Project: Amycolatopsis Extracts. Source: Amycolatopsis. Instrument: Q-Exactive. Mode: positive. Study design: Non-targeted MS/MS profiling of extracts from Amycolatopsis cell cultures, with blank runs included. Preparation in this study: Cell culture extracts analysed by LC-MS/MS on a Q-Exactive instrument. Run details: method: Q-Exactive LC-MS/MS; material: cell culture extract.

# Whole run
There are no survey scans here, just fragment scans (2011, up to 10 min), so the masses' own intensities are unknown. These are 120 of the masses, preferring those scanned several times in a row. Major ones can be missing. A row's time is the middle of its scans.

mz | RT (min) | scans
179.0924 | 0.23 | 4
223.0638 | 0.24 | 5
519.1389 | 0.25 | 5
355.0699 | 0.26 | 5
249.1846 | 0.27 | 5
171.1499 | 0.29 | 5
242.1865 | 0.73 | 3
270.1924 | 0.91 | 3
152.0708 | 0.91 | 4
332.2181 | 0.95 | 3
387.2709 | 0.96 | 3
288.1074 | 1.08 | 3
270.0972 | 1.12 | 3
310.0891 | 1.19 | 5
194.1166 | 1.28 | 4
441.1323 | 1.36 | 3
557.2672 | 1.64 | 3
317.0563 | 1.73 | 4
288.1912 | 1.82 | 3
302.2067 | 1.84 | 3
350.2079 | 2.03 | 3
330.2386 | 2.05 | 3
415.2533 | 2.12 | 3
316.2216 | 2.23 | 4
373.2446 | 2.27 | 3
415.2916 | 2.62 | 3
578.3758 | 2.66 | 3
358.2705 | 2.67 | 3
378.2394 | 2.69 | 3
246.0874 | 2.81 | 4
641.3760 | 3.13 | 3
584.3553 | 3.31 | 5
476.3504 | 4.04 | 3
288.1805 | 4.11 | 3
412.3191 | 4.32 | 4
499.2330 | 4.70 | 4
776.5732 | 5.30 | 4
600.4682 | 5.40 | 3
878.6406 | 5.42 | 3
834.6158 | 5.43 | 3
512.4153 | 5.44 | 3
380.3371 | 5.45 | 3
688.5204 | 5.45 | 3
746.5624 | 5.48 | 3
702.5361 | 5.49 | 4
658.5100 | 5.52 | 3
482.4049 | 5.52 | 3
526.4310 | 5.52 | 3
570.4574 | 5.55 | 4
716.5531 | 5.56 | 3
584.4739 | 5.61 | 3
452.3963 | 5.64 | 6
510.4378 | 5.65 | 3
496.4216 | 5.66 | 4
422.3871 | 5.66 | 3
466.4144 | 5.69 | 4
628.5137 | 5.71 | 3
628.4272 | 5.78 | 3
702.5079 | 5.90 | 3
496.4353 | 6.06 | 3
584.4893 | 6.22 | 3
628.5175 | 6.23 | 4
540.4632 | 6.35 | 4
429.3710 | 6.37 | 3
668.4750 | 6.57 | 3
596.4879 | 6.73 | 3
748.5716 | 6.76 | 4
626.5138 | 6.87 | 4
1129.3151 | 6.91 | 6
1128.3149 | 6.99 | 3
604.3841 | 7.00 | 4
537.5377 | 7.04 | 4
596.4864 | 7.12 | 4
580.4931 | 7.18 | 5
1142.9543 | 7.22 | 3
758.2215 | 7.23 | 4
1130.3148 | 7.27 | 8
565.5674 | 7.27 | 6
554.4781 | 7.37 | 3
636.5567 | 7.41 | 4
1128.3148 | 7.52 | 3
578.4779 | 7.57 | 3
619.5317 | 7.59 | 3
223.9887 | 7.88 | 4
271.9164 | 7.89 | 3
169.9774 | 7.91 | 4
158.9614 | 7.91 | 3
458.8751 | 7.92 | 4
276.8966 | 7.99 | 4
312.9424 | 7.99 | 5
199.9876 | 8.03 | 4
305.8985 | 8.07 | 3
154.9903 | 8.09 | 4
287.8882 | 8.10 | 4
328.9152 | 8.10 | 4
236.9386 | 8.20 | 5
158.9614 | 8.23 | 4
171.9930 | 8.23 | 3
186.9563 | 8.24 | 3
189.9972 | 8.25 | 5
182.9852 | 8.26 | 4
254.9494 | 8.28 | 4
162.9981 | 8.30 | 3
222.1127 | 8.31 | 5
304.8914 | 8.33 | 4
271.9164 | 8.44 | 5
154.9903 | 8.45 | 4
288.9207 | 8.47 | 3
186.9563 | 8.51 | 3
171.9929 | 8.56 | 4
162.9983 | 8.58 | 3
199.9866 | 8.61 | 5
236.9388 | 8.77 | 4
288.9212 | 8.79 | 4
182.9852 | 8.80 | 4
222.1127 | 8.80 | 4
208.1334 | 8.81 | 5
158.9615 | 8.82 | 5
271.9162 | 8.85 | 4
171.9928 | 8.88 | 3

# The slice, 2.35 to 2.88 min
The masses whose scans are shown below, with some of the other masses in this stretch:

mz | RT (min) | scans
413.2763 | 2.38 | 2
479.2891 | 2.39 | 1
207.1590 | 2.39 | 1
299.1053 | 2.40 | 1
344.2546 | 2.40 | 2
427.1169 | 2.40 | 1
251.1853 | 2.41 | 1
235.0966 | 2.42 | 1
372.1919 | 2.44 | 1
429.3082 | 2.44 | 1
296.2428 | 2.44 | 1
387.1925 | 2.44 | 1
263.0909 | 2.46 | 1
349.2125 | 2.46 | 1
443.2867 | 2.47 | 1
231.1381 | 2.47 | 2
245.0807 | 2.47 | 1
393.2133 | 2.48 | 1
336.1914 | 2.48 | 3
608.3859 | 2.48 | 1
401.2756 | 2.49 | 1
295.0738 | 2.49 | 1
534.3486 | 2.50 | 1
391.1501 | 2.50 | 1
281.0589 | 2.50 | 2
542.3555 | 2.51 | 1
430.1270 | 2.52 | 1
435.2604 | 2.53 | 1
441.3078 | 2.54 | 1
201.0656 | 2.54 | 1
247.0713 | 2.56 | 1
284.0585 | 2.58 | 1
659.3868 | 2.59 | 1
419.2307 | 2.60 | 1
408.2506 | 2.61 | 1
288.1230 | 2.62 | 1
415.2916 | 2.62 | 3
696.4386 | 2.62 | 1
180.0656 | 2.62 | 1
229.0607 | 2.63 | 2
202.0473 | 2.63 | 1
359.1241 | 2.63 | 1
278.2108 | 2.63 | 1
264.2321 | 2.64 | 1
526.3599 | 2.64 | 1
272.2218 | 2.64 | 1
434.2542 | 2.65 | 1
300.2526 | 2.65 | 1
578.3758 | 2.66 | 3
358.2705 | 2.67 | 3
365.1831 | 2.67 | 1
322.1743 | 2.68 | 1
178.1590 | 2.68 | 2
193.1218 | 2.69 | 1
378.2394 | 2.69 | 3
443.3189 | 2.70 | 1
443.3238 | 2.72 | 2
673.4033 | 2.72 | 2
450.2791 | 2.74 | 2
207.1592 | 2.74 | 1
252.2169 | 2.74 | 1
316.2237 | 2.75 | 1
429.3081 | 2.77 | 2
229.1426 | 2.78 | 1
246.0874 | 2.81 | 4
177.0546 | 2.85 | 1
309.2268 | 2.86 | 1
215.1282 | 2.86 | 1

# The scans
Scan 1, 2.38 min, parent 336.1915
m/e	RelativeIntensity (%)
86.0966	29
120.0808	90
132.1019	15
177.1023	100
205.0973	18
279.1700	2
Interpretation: C17H26N3O4+; most likely C17H25N3O4 as [M+H]+. No structure assigned. Confidence 1.00.
Fragment ions:
  m/z 205.0973 C11H13N2O2+
  m/z 177.1023 C10H13N2O+
  m/z 132.1019 C6H14NO2+
  m/z 120.0808 C8H10N+
  m/z 86.0966 C5H12N+
Chance of each structure for C17H25N3O4 [M+H]+:
  Gly-Phe-Leu, CC(C)CC(NC(=O)C(Cc1ccccc1)NC(=O)CN)C(=O)O: 0.20
  Gly-Phe-Ile, CCC(C)C(NC(=O)C(Cc1ccccc1)NC(=O)CN)C(=O)O: 0.06
  Phe-Gly-Leu, CC(C)CC(NC(=O)CNC(=O)C(N)Cc1ccccc1)C(=O)O: 0.03
  other: 0.71

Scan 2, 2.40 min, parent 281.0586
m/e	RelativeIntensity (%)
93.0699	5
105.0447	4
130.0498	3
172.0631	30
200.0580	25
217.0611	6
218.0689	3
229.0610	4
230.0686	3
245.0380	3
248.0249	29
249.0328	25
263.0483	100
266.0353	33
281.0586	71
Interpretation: C12H13N2O4S+; most likely C12H12N2O4S as [M+H]+. No structure assigned. Confidence 0.95.
Fragment ions:
  m/z 281.0586 precursor
  m/z 266.0353 C11H10N2O4S+•
  m/z 263.0483 C12H11N2O3S+
  m/z 249.0328 C11H9N2O3S+
  m/z 248.0249 C11H8N2O3S+•
  m/z 229.0610 C12H9N2O3+
  m/z 217.0611 C11H9N2O3+
  m/z 200.0580 C11H8N2O2+•
  m/z 172.0631 C10H8N2O+•
  m/z 105.0447 C6H5N2+
  m/z 93.0699 C7H9+

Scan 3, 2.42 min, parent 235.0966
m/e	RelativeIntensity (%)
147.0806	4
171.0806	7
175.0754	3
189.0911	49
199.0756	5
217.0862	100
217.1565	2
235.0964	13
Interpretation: C13H15O4+; most likely C13H14O4 as [M+H]+. No structure assigned. Confidence 0.95.
Fragment ions:
  m/z 235.0964 precursor
  m/z 217.0862 C13H13O3+
  m/z 199.0756 C13H11O2+
  m/z 189.0911 C12H13O2+
  m/z 171.0806 C12H11O+

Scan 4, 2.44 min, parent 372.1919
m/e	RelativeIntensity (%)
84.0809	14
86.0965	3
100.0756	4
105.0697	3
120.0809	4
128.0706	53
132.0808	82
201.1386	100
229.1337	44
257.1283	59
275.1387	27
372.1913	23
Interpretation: C20H26N3O4+; most likely C20H25N3O4 as [M+H]+. No structure assigned. Confidence 0.97. Class: Carboxylic acids and derivatives.
Fragment ions:
  m/z 372.1913 precursor
  m/z 275.1387 C15H19N2O3+
  m/z 257.1283 C15H17N2O2+
  m/z 229.1337 C14H17N2O+
  m/z 201.1386 C13H17N2+
  m/z 132.0808 C9H10N+
  m/z 128.0706 C6H10NO2+
  m/z 120.0809 C8H10N+
  m/z 84.0809 C5H10N+

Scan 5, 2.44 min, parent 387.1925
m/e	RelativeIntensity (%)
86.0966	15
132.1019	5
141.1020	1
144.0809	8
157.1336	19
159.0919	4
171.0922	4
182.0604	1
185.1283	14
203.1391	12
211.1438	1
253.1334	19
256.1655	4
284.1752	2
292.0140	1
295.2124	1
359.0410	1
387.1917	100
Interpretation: Formula candidates: C21H27N2O5+ 0.38. Small ions: 171.0922 C11H11N2+, 159.0919 C10H11N2+, 157.1336 C8H17N2O+, 144.0809 C10H10N+, 86.0966 C5H12N+. Often a marker: 159.0919 (tryptophan immonium), 86.0966 (leucine or isoleucine immonium); isomers are possible.

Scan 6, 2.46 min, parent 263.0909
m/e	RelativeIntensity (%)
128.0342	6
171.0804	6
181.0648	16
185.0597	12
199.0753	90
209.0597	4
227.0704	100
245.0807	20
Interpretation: Composition C14H15O5+; not identified further. May be an in-source fragment. Confidence 0.99.
Fragment ions:
  m/z 245.0807 C14H13O4+
  m/z 227.0704 C14H11O3+
  m/z 209.0597 C14H9O2+
  m/z 199.0753 C13H11O2+
  m/z 185.0597 C12H9O2+
  m/z 181.0648 C13H9O+
  m/z 171.0804 C12H11O+

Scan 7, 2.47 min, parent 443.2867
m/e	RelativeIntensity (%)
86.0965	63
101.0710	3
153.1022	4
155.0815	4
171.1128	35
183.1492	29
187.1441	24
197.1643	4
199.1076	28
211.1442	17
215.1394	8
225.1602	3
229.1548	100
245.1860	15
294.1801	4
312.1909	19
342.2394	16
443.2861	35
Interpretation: C21H39N4O6+; most likely C21H38N4O6 as [M+H]+. No structure assigned. Confidence 0.97.
Fragment ions:
  m/z 443.2861 precursor
  m/z 342.2394 C17H32N3O4+
  m/z 312.1909 C15H26N3O4+
  m/z 245.1860 C12H25N2O3+
  m/z 229.1548 C11H21N2O3+
  m/z 215.1394 C10H19N2O3+
  m/z 211.1442 C11H19N2O2+
  m/z 199.1076 C9H15N2O3+
  m/z 197.1643 C11H21N2O+
  m/z 187.1441 C9H19N2O2+
  m/z 183.1492 C10H19N2O+
  m/z 171.1128 C8H15N2O2+
  m/z 155.0815 C7H11N2O2+
  m/z 86.0965 C5H12N+

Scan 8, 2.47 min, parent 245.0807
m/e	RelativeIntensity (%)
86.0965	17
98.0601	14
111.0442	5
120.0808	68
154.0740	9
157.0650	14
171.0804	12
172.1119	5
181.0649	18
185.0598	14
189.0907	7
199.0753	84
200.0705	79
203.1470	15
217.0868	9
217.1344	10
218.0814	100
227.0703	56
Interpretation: Mass differences fit H2O to 227.0703, CH2O2 to 199.0753, C2H4O2 to 185.0598, CH2O2 + H2O to 181.0649. Small ions: 86.0965 C5H12N+. Often a marker: 86.0965 (leucine or isoleucine immonium); isomers are possible.

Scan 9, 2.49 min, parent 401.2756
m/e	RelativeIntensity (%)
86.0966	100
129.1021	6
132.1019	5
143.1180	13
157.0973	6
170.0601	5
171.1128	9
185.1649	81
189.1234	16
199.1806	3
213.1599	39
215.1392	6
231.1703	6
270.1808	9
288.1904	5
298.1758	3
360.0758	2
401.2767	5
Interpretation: C19H37N4O5+; most likely C19H36N4O5 as [M+H]+. No structure assigned. Confidence 0.98. Class: Polypeptides.
Fragment ions:
  m/z 401.2767 precursor
  m/z 270.1808 C13H24N3O3+
  m/z 231.1703 C11H23N2O3+
  m/z 215.1392 C10H19N2O3+
  m/z 213.1599 C11H21N2O2+
  m/z 189.1234 C8H17N2O3+
  m/z 185.1649 C10H21N2O+
  m/z 171.1128 C8H15N2O2+
  m/z 170.0601 C11H8NO+
  m/z 157.0973 C7H13N2O2+
  m/z 143.1180 C7H15N2O+
  m/z 132.1019 C6H14NO2+
  m/z 129.1021 C6H13N2O+
  m/z 86.0966 C5H12N+

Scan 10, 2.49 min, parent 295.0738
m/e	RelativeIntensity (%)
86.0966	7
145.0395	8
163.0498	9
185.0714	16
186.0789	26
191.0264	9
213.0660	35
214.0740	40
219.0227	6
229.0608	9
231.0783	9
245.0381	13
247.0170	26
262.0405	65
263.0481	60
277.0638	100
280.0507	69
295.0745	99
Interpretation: Formula candidates: C13H15N2O4S+ 0.40. Mass differences fit H2O to 277.0638, CH4O to 263.0481. Small ions: 86.0966 C5H12N+.

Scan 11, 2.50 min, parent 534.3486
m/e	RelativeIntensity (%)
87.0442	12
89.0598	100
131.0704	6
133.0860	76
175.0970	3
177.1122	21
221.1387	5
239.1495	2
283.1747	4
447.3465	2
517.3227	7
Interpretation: C23H52NO12+; most likely C23H48O12 as [M+NH4]+. No structure assigned. Confidence 0.99. Class: Organooxygen compounds.
Fragment ions:
  m/z 517.3227 C23H49O12+
  m/z 283.1747 C12H27O7+
  m/z 221.1387 C10H21O5+
  m/z 177.1122 C8H17O4+
  m/z 133.0860 C6H13O3+
  m/z 131.0704 C6H11O3+
  m/z 89.0598 C4H9O2+
  m/z 87.0442 C4H7O2+

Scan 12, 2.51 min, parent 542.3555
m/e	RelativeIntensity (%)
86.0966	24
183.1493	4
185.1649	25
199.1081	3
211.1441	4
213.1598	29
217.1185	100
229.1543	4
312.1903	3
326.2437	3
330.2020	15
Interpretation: C26H48N5O7+; most likely C26H47N5O7 as [M+H]+. No structure assigned. Confidence 0.99. Class: Polypeptides.
Fragment ions:
  m/z 330.2020 C15H28N3O5+
  m/z 229.1543 C11H21N2O3+
  m/z 217.1185 C9H17N2O4+
  m/z 213.1598 C11H21N2O2+
  m/z 185.1649 C10H21N2O+
  m/z 183.1493 C10H19N2O+
  m/z 86.0966 C5H12N+

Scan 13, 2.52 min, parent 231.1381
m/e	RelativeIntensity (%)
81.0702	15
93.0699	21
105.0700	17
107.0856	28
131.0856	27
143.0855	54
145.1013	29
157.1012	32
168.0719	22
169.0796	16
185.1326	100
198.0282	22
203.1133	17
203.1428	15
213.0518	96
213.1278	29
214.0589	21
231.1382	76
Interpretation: Composition C15H19O2+; not identified further. Confidence 1.00.
Fragment ions:
  m/z 231.1382 precursor
  m/z 213.1278 C15H17O+
  m/z 203.1428 C14H19O+
  m/z 185.1326 C14H17+
  m/z 157.1012 C12H13+
  m/z 145.1013 C11H13+
  m/z 143.0855 C11H11+
  m/z 131.0856 C10H11+
  m/z 107.0856 C8H11+
  m/z 105.0700 C8H9+
  m/z 93.0699 C7H9+
  m/z 81.0702 C6H9+
Chance of each structure:
  Dehydrocostus lactone, C=C1C(=O)OC2C1CCC(=C)C1CCC(=C)C12 as [M+H]+: 0.29
  2,3-dihydroaromaticin, C=C1C(=O)OC2CC(C)C3CCC(=O)C3(C)CC12 as [M+H-H2O]+: 0.04
  other: 0.67

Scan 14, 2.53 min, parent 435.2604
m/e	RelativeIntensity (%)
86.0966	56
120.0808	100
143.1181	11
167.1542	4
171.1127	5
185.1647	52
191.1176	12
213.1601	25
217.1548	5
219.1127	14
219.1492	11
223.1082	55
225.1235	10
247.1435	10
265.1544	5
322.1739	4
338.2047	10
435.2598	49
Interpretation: C22H35N4O5+; most likely C22H34N4O5 as [M+H]+. No structure assigned. Confidence 0.98. Class: Polypeptides.
Fragment ions:
  m/z 435.2598 precursor
  m/z 265.1544 C14H21N2O3+
  m/z 247.1435 C14H19N2O2+
  m/z 225.1235 C11H17N2O3+
  m/z 223.1082 C11H15N2O3+
  m/z 219.1492 C13H19N2O+
  m/z 219.1127 C12H15N2O2+
  m/z 217.1548 C10H21N2O3+
  m/z 213.1601 C11H21N2O2+
  m/z 191.1176 C11H15N2O+
  m/z 185.1647 C10H21N2O+
  m/z 171.1127 C8H15N2O2+
  m/z 143.1181 C7H15N2O+
  m/z 120.0808 C8H10N+
  m/z 86.0966 C5H12N+

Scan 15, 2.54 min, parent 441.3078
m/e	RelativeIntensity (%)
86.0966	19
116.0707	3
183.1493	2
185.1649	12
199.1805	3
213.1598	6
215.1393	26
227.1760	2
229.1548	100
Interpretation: C22H41N4O5+; most likely C22H40N4O5 as [M+H]+. No structure assigned. Confidence 0.96.
Fragment ions:
  m/z 229.1548 C11H21N2O3+
  m/z 215.1393 C10H19N2O3+
  m/z 213.1598 C11H21N2O2+
  m/z 185.1649 C10H21N2O+
  m/z 86.0966 C5H12N+

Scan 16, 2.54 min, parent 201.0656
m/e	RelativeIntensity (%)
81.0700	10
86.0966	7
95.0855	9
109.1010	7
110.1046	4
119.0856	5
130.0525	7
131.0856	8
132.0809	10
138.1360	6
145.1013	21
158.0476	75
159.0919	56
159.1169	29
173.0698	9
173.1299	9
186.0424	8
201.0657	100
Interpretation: C11H9N2O2+; most likely C11H8N2O2 as [M+H]+. No structure assigned.

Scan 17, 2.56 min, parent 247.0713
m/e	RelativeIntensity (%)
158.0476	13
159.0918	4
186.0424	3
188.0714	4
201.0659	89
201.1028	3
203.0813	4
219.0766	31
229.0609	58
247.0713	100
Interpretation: C12H11N2O4+; most likely C12H10N2O4 as [M+H]+. No structure assigned. Confidence 0.96.
Fragment ions:
  m/z 247.0713 precursor
  m/z 229.0609 C12H9N2O3+
  m/z 219.0766 C11H11N2O3+
  m/z 203.0813 C11H11N2O2+
  m/z 201.0659 C11H9N2O2+
  m/z 188.0714 C11H10NO2+
  m/z 159.0918 C10H11N2+
  m/z 158.0476 C9H6N2O+•
Chance of each structure for C12H10N2O4 [M+H]+:
  Dipyrimicin A, COc1cc(C(=O)O)nc(-c2ccccn2)c1O: 0.38
  COc1cccc2c1OCc1nc(C(=O)O)cn1-2: 0.05
  COc1ccc2c(c1)-c1n[nH]c(C(=O)O)c1CO2: 0.03
  COC1=CC(=O)c2nc(C(=O)O)cc(C)c2C1=N (in silico): 0.03
  other: 0.51

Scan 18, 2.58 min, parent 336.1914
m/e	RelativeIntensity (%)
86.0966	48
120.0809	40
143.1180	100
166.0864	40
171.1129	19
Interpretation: C17H26N3O4+; most likely C17H25N3O4 as [M+H]+. No structure assigned. Confidence 1.00.
Fragment ions:
  m/z 171.1129 C8H15N2O2+
  m/z 166.0864 C9H12NO2+
  m/z 143.1180 C7H15N2O+
  m/z 120.0809 C8H10N+
  m/z 86.0966 C5H12N+
Chance of each structure for C17H25N3O4 [M+H]+:
  Gly-Leu-Phe, CC(C)CC(NC(=O)CN)C(=O)NC(Cc1ccccc1)C(=O)O: 0.20
  Leu-Gly-Phe, CC(C)CC(N)C(=O)NCC(=O)NC(Cc1ccccc1)C(=O)O: 0.05
  Val-Ala-Phe, CC(NC(=O)C(N)C(C)C)C(=O)NC(Cc1ccccc1)C(=O)O: 0.04
  other: 0.71

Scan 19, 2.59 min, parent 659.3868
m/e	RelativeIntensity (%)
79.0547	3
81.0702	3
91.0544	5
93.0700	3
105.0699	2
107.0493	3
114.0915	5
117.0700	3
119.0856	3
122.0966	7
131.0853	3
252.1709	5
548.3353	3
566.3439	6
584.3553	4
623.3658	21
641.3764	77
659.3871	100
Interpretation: Formula candidates: C31H55N4O11+ 0.30. Mass differences fit H2O to 641.3764, 2 H2O to 623.3658. Small ions: 122.0966 C8H12N+, 114.0915 C6H12NO+, 91.0544 C7H7+.

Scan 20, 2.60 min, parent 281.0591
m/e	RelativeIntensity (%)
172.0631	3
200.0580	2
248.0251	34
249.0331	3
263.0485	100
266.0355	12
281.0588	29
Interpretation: C12H13N2O4S+; most likely C12H12N2O4S as [M+H]+. No structure assigned. Confidence 0.97.
Fragment ions:
  m/z 281.0588 precursor
  m/z 266.0355 C11H10N2O4S+•
  m/z 263.0485 C12H11N2O3S+
  m/z 248.0251 C11H8N2O3S+•

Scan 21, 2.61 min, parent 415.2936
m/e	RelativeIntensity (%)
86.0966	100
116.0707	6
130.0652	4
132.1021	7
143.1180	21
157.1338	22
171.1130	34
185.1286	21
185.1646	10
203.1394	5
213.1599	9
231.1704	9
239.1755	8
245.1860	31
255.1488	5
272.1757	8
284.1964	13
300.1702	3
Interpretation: C20H39N4O5+; most likely C20H38N4O5 as [M+H]+. No structure assigned. Confidence 0.96.
Fragment ions:
  m/z 284.1964 C14H26N3O3+
  m/z 245.1860 C12H25N2O3+
  m/z 239.1755 C13H23N2O2+
  m/z 231.1704 C11H23N2O3+
  m/z 213.1599 C11H21N2O2+
  m/z 203.1394 C9H19N2O3+
  m/z 185.1646 C10H21N2O+
  m/z 185.1286 C9H17N2O2+
  m/z 171.1130 C8H15N2O2+
  m/z 157.1338 C8H17N2O+
  m/z 143.1180 C7H15N2O+
  m/z 132.1021 C6H14NO2+
  m/z 116.0707 C5H10NO2+
  m/z 86.0966 C5H12N+

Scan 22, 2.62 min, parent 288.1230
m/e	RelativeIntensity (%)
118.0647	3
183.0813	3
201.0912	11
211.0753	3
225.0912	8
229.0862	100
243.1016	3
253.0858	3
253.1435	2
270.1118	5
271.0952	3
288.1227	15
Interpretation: Composition C16H18NO4+; not identified further. Confidence 1.00.
Fragment ions:
  m/z 288.1227 precursor
  m/z 270.1118 C16H16NO3+
  m/z 229.0862 C14H13O3+
  m/z 225.0912 C15H13O2+
  m/z 201.0912 C13H13O2+

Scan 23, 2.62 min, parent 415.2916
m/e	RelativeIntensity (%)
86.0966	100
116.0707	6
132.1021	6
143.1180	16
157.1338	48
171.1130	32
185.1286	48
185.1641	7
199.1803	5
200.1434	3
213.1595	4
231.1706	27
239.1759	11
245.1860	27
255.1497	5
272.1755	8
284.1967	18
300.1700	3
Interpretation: C20H39N4O5+; most likely C20H38N4O5 as [M+H]+. No structure assigned. Confidence 0.97.
Fragment ions:
  m/z 284.1967 C14H26N3O3+
  m/z 245.1860 C12H25N2O3+
  m/z 239.1759 C13H23N2O2+
  m/z 231.1706 C11H23N2O3+
  m/z 199.1803 C11H23N2O+
  m/z 185.1641 C10H21N2O+
  m/z 185.1286 C9H17N2O2+
  m/z 171.1130 C8H15N2O2+
  m/z 157.1338 C8H17N2O+
  m/z 143.1180 C7H15N2O+
  m/z 132.1021 C6H14NO2+
  m/z 116.0707 C5H10NO2+
  m/z 86.0966 C5H12N+

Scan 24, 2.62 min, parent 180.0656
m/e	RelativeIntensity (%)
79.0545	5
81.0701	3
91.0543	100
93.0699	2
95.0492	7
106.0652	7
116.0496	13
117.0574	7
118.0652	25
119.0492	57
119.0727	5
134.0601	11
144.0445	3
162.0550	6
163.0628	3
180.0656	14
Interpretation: Composition C9H10NO3+; not identified further. Confidence 1.00.
Fragment ions:
  m/z 180.0656 precursor
  m/z 162.0550 C9H8NO2+
  m/z 134.0601 C8H8NO+
  m/z 119.0492 C8H7O+
  m/z 118.0652 C8H8N+
  m/z 116.0496 C8H6N+
  m/z 106.0652 C7H8N+
  m/z 95.0492 C6H7O+
  m/z 91.0543 C7H7+
  m/z 79.0545 C6H7+

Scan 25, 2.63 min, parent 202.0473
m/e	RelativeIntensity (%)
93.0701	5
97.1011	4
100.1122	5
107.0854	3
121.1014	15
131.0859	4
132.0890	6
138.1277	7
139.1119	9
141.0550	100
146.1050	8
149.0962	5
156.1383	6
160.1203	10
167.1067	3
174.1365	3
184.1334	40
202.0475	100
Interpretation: C9H9NNaO3+; most likely C9H9NO3 as [M+Na]+. No structure assigned. Another ion of the same compound would help confirm this. Confidence 0.78.
Fragment ions:
  m/z 202.0475 precursor
  m/z 93.0701 C7H9+

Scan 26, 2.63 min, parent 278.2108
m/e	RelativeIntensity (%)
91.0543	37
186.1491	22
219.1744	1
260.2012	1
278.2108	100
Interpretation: C17H28NO2+; most likely C17H27NO2 as [M+H]+. No structure assigned. Confidence 0.93.
Fragment ions:
  m/z 278.2108 precursor
  m/z 186.1491 C10H20NO2+
  m/z 91.0543 C7H7+
Chance of each structure for C17H27NO2 [M+H]+:
  1-(3,5-dimethylpiperidin-1-yl)-3-phenylmethoxypropan-2-ol, CC1CC(C)CN(CC(O)COCc2ccccc2)C1: 0.11
  other: 0.89

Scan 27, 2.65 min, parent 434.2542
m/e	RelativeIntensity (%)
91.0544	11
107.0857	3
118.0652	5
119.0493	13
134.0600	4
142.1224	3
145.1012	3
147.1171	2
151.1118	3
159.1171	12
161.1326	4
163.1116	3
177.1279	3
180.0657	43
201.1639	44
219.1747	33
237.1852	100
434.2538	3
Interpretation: Composition C24H36NO6+; not identified further. Confidence 0.98.
Fragment ions:
  m/z 434.2538 precursor
  m/z 237.1852 C15H25O2+
  m/z 219.1747 C15H23O+
  m/z 201.1639 C15H21+
  m/z 180.0657 C9H10NO3+
  m/z 159.1171 C12H15+
  m/z 119.0493 C8H7O+
  m/z 118.0652 C8H8N+
  m/z 91.0544 C7H7+

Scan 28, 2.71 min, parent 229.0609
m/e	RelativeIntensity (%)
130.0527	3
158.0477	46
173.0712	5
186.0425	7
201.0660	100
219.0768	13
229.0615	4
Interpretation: Elutes with scan 17, and the two masses fit one molecule, C12H10N2O4, as [M+H]+ there and [M+H-H2O]+ here. So this ion is probably C12H9N2O3+.
Fragment ions:
  m/z 229.0615 precursor
  m/z 201.0660 C11H9N2O2+
  m/z 173.0712 C10H9N2O+
  m/z 158.0477 C9H6N2O+•

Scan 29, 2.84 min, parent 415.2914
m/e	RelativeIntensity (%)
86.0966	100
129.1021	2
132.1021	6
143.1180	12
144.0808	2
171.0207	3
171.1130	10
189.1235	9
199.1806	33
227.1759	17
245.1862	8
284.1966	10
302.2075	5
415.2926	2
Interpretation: C20H39N4O5+; most likely C20H38N4O5 as [M+H]+. No structure assigned. Confidence 0.98. Class: Polypeptides.
Fragment ions:
  m/z 415.2926 precursor
  m/z 302.2075 C14H28N3O4+
  m/z 284.1966 C14H26N3O3+
  m/z 245.1862 C12H25N2O3+
  m/z 227.1759 C12H23N2O2+
  m/z 199.1806 C11H23N2O+
  m/z 189.1235 C8H17N2O3+
  m/z 171.1130 C8H15N2O2+
  m/z 143.1180 C7H15N2O+
  m/z 132.1021 C6H14NO2+
  m/z 86.0966 C5H12N+

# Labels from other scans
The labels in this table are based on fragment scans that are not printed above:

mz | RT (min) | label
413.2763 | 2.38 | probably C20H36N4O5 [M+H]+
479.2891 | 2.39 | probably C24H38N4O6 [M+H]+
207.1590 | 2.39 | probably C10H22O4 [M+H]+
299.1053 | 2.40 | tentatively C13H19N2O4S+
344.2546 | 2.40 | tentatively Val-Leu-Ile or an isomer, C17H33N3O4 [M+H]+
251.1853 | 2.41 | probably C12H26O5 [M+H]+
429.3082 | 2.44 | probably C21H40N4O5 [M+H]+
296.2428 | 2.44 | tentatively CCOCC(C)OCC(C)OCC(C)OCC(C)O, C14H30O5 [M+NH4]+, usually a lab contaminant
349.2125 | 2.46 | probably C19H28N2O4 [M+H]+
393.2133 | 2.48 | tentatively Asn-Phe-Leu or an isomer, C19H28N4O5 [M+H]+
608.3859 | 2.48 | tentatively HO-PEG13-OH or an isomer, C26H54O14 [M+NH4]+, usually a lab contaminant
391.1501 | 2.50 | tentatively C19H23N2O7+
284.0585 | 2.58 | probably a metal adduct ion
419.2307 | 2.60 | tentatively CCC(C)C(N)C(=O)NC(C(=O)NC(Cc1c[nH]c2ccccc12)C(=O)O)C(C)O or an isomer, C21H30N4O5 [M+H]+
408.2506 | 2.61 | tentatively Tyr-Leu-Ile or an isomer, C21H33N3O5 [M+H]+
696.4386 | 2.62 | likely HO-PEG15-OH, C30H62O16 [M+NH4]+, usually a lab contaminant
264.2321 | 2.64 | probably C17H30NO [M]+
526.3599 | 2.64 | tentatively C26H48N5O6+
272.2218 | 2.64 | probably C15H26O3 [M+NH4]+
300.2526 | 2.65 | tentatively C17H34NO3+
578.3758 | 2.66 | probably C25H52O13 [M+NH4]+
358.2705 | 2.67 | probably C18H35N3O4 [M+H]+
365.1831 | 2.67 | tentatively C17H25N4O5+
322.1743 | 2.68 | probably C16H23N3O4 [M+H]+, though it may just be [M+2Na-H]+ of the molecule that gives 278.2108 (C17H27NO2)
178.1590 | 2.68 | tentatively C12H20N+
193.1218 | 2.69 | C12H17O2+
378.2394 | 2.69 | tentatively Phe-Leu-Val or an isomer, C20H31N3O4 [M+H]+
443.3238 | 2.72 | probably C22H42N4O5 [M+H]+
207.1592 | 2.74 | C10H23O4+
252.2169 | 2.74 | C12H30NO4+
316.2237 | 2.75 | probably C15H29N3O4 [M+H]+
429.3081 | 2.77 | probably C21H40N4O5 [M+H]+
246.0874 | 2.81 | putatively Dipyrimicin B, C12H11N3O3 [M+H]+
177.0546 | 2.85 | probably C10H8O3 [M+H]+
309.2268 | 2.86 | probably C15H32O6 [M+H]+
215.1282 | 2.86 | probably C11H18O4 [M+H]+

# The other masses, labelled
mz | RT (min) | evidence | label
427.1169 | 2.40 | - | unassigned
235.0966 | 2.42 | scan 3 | probably C13H14O4 [M+H]+
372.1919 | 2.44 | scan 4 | probably C20H25N3O4 [M+H]+
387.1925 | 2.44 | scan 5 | unassigned
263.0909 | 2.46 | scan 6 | C14H15O5+
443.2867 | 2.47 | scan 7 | probably C21H38N4O6 [M+H]+
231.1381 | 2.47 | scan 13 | C15H19O2+
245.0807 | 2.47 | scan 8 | unassigned
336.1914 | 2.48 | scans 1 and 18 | probably C17H25N3O4 [M+H]+
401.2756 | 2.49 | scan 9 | probably C19H36N4O5 [M+H]+
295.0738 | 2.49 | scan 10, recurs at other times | unassigned (perhaps background, or a peak's tail)
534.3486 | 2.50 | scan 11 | probably C23H48O12 [M+NH4]+
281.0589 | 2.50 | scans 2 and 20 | probably C12H12N2O4S [M+H]+
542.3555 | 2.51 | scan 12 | probably C26H47N5O7 [M+H]+
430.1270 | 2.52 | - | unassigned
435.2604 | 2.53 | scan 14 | probably C22H34N4O5 [M+H]+
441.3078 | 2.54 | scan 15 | probably C22H40N4O5 [M+H]+
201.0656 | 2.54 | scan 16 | probably C11H8N2O2 [M+H]+
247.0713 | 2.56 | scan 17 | probably C12H10N2O4 [M+H]+
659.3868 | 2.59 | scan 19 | unassigned
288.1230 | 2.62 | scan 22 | C16H18NO4+
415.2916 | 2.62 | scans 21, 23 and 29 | probably C20H38N4O5 [M+H]+
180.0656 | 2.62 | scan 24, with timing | probably [M+H]+ of the molecule that gives 202.0473 (C9H9NO3)
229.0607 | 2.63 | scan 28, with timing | probably [M+H-H2O]+ of the molecule that gives 247.0713 (C12H10N2O4)
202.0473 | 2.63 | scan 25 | probably C9H9NO3 [M+Na]+
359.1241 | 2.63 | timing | probably [2M+H]+ of the molecule that gives 202.0473 (C9H9NO3)
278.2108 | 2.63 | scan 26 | probably C17H27NO2 [M+H]+
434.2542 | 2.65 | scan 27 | C24H36NO6+
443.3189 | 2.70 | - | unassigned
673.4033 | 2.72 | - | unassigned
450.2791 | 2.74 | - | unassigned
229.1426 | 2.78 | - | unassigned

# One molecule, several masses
- At 2.56 min, 2 masses probably come from one molecule, C12H10N2O4: 247.0713 [M+H]+ and 229.0607 [M+H-H2O]+.
- At 2.63 min, 3 masses probably come from one molecule, C9H9NO3: 202.0473 [M+Na]+, 180.0656 [M+H]+ and 359.1241 [2M+H]+.